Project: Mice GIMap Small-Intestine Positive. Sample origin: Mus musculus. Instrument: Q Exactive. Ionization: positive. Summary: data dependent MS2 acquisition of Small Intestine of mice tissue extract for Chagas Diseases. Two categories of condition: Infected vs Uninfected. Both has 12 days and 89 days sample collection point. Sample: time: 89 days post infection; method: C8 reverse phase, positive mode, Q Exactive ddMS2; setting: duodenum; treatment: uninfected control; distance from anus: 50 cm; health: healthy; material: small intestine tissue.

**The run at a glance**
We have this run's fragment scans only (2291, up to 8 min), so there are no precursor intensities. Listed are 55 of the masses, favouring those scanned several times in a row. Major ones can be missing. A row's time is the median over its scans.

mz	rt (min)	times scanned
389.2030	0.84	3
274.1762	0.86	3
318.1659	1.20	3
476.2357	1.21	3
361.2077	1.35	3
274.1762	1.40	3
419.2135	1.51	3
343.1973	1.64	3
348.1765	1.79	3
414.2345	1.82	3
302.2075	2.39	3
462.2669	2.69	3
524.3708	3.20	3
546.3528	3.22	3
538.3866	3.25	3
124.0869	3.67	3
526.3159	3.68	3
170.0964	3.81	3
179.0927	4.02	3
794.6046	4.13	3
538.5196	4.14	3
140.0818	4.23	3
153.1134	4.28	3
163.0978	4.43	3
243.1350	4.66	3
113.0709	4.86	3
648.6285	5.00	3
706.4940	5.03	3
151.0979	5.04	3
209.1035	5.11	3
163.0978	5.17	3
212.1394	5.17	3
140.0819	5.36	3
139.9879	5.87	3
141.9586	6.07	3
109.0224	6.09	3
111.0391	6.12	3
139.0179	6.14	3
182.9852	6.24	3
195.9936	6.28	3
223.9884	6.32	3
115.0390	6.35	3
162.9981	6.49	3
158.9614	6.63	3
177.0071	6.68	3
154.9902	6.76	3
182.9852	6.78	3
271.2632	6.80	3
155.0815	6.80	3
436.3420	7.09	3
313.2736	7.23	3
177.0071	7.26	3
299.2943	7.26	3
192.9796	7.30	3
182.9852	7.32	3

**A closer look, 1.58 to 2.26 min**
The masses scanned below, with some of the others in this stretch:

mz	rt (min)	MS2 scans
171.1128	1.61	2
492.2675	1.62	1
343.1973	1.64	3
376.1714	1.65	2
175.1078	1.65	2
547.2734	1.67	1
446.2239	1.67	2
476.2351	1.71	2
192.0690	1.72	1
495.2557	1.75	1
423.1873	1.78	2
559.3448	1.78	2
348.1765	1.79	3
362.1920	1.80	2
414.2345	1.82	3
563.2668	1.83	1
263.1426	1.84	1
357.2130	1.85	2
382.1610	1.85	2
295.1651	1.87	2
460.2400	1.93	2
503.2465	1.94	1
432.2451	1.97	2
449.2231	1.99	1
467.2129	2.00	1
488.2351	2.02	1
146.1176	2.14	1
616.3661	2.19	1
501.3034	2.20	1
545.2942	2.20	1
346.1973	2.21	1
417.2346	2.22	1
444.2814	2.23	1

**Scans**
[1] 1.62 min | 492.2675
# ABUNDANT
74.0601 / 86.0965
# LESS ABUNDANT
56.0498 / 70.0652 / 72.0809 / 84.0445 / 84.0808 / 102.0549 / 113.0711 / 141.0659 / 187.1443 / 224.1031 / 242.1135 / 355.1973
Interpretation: Tentative composition C20H38N5O9+. Another ion of the same compound would help confirm this.
Peak formulas, by exact mass: 56.0498: C3H6N+; 70.0652: C4H8N+; 72.0809: C4H10N+; 74.0601: C3H8NO+; 84.0445: C4H6NO+; 84.0808: C5H10N+; 86.0965: C5H12N+; 102.0549: C4H8NO2+; 113.0711: C5H9N2O+; 141.0659: C6H9N2O2+; 187.1443: C9H19N2O2+; 224.1031: C10H14N3O3+; 242.1135: C10H16N3O4+

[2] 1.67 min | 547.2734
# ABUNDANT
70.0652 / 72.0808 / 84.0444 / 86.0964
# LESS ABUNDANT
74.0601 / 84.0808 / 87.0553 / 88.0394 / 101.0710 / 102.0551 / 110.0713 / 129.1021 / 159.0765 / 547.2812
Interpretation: Tentative composition C22H39N6O10+.
Peak formulas, by exact mass: 70.0652: C4H8N+; 72.0808: C4H10N+; 74.0601: C3H8NO+; 84.0444: C4H6NO+; 84.0808: C5H10N+; 86.0964: C5H12N+; 87.0553: C3H7N2O+; 88.0394: C3H6NO2+; 101.0710: C4H9N2O+; 102.0551: C4H8NO2+; 110.0713: C5H8N3+; 129.1021: C6H13N2O+; 159.0765: C6H11N2O3+

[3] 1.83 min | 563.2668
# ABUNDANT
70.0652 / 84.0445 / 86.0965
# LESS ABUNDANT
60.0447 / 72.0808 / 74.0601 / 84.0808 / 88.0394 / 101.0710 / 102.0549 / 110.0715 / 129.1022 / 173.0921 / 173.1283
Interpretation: Tentative formulas, best first: C22H39N6O11+, score 0.76. If right, neutral C22H38N6O11, [M+H]+. Assuming C22H39N6O11+: assigned ions: 173.1283 C8H17N2O2+, 173.0921 C7H13N2O3+, 129.1022 C6H13N2O+, 110.0715 C5H8N3+, 102.0549 C4H8NO2+, 101.0710 C4H9N2O+, 88.0394 C3H6NO2+, 86.0965 C5H12N+, 84.0808 C5H10N+, 84.0445 C4H6NO+, 74.0601 C3H8NO+, 72.0808 C4H10N+, 70.0652 C4H8N+, 60.0447 C2H6NO+. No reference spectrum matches.

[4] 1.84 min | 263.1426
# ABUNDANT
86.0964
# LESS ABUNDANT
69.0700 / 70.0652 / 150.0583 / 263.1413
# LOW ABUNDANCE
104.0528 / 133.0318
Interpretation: Ion C11H23N2O3S+, likely [M+H]+ of C11H22N2O3S; structure open. Class: Carboxylic acids and derivatives.
Candidates for C11H22N2O3S [M+H]+, with the chance of each: 17% Leu-met, CSCCC(NC(=O)C(N)CC(C)C)C(=O)O; 7% H-Ile-Met-OH, CCC(C)C(N)C(=O)NC(CCSC)C(=O)O; 76% other
Peak formulas, by exact mass: 69.0700: C5H9+; 70.0652: C4H8N+; 86.0964: C5H12N+; 150.0583: C5H12NO2S+; 263.1413: C11H23N2O3S+ (precursor)

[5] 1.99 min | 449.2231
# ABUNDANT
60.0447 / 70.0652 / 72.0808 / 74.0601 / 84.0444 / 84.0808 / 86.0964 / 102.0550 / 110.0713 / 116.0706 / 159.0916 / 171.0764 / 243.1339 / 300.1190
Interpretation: Ion C18H33N4O9+, likely [M+H]+ of C18H32N4O9; structure open. This scan alone may not settle the call.
Candidates for C18H32N4O9 [M+H]+, with the chance of each: 7% CC(C)CC(NC(=O)C(CCC(=O)O)NC(=O)C(NC(=O)C(N)CO)C(C)O)C(=O)O (in silico); 3% CCC(C)C(NC(=O)C(CCC(=O)O)NC(=O)C(NC(=O)C(N)CO)C(C)O)C(=O)O (in silico); 90% other
Peak formulas, by exact mass: 60.0447: C2H6NO+; 70.0652: C4H8N+; 72.0808: C4H10N+; 74.0601: C3H8NO+; 84.0444: C4H6NO+; 84.0808: C5H10N+; 86.0964: C5H12N+; 102.0550: C4H8NO2+; 110.0713: C5H8N3+; 116.0706: C5H10NO2+; 159.0916: C10H11N2+; 171.0764: C7H11N2O3+; 243.1339: C11H19N2O4+; 300.1190: C12H18N3O6+

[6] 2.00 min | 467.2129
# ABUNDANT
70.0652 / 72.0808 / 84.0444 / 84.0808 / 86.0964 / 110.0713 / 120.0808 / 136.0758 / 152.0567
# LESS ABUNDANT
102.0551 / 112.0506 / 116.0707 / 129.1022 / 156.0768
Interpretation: Tentative composition C21H31N4O8+. The call may need more than this one scan.
Candidates for C21H30N4O8 [M+H]+, with the chance of each: 8% CC(C)C(NC(=O)C(CC(=O)O)NC(=O)C(N)Cc1ccccc1)C(=O)NC(CO)C(=O)O (in silico); 3% CC(C)C(NC(=O)C(Cc1ccccc1)NC(=O)C(N)CC(=O)O)C(=O)NC(CO)C(=O)O (in silico); 89% other
Peak formulas, by exact mass: 70.0652: C4H8N+; 72.0808: C4H10N+; 84.0444: C4H6NO+; 84.0808: C5H10N+; 86.0964: C5H12N+; 102.0551: C4H8NO2+; 110.0713: C5H8N3+; 112.0506: C4H6N3O+; 116.0707: C5H10NO2+; 120.0808: C8H10N+; 129.1022: C6H13N2O+; 136.0758: C8H10NO+; 156.0768: C6H10N3O2+

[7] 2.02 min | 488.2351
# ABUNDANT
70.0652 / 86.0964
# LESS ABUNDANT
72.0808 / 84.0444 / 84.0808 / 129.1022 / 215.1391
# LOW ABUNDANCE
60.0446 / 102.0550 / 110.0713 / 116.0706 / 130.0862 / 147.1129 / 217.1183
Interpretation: Ion C20H34N5O9+, likely [M+H]+ of C20H33N5O9; structure open.
Peak formulas, by exact mass: 60.0446: C2H6NO+; 70.0652: C4H8N+; 72.0808: C4H10N+; 84.0444: C4H6NO+; 84.0808: C5H10N+; 86.0964: C5H12N+; 102.0550: C4H8NO2+; 110.0713: C5H8N3+; 116.0706: C5H10NO2+; 129.1022: C6H13N2O+; 130.0862: C6H12NO2+; 147.1129: C6H15N2O2+; 215.1391: C10H19N2O3+; 217.1183: C9H17N2O4+

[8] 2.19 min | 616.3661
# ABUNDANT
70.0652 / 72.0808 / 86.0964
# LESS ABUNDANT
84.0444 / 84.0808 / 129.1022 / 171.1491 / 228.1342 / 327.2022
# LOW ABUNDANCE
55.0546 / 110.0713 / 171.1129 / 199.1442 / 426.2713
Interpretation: Fragments with one fitting formula: 171.1491 C9H19N2O+, 171.1129 C8H15N2O2+, 129.1022 C6H13N2O+, 110.0713 C5H8N3+, 86.0964 C5H12N+, 84.0808 C5H10N+, 84.0444 C4H6NO+, 72.0808 C4H10N+, 70.0652 C4H8N+, 55.0546 C4H7+. Formula: undetermined. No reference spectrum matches.

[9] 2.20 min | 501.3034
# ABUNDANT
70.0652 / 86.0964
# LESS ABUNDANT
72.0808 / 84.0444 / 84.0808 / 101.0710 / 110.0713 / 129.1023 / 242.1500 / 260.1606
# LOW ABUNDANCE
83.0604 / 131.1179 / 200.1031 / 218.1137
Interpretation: Tentative composition C22H41N6O7+.
Peak formulas, by exact mass: 70.0652: C4H8N+; 72.0808: C4H10N+; 83.0604: C4H7N2+; 84.0444: C4H6NO+; 84.0808: C5H10N+; 86.0964: C5H12N+; 101.0710: C4H9N2O+; 110.0713: C5H8N3+; 129.1023: C6H13N2O+; 131.1179: C6H15N2O+; 200.1031: C8H14N3O3+; 218.1137: C8H16N3O4+; 242.1500: C11H20N3O3+; 260.1606: C11H22N3O4+

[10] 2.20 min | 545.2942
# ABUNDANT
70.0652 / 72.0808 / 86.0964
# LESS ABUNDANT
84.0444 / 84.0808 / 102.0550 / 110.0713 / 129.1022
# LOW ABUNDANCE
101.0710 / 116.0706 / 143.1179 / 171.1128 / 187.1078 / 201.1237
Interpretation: Fragments with one fitting formula: 171.1128 C8H15N2O2+, 143.1179 C7H15N2O+, 129.1022 C6H13N2O+, 116.0706 C5H10NO2+, 110.0713 C5H8N3+, 102.0550 C4H8NO2+, 101.0710 C4H9N2O+, 86.0964 C5H12N+, 84.0808 C5H10N+, 84.0444 C4H6NO+, 72.0808 C4H10N+, 70.0652 C4H8N+. Formula: undetermined. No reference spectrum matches.

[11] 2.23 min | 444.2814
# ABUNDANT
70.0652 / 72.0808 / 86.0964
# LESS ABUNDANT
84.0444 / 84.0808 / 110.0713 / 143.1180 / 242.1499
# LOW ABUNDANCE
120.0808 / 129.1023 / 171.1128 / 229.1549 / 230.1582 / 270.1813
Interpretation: Tentative composition C20H38N5O6+.
Peak formulas, by exact mass: 70.0652: C4H8N+; 72.0808: C4H10N+; 84.0444: C4H6NO+; 84.0808: C5H10N+; 86.0964: C5H12N+; 110.0713: C5H8N3+; 120.0808: C8H10N+; 129.1023: C6H13N2O+; 143.1180: C7H15N2O+; 171.1128: C8H15N2O2+; 229.1549: C11H21N2O3+; 242.1499: C11H20N3O3+; 270.1813: C13H24N3O3+

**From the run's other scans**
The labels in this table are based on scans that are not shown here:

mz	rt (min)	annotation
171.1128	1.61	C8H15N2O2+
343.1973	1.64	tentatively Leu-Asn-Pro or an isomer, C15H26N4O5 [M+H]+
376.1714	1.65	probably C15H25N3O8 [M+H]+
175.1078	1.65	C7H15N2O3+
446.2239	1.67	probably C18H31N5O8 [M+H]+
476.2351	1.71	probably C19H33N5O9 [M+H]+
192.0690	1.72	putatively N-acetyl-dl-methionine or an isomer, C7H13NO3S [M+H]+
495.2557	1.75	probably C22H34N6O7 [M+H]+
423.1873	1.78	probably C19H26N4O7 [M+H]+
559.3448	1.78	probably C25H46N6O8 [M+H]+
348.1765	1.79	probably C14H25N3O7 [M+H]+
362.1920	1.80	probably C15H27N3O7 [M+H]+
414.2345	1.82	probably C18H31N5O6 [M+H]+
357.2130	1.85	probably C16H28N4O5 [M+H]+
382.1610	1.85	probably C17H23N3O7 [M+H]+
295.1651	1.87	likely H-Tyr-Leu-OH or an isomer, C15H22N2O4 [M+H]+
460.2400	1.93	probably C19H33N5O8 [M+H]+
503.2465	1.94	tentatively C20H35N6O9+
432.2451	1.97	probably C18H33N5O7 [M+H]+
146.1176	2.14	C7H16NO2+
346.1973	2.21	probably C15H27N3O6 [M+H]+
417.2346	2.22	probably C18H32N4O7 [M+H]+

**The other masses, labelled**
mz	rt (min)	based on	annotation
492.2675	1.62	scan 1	tentatively C20H38N5O9+
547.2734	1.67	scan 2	tentatively C22H39N6O10+
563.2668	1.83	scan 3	not assigned
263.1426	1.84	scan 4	probably C11H22N2O3S [M+H]+
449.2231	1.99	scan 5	probably C18H32N4O9 [M+H]+
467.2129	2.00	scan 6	tentatively C21H31N4O8+
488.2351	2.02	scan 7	probably C20H33N5O9 [M+H]+
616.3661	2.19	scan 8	not assigned
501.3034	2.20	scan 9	tentatively C22H41N6O7+
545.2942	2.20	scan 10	not assigned
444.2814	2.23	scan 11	tentatively C20H38N5O6+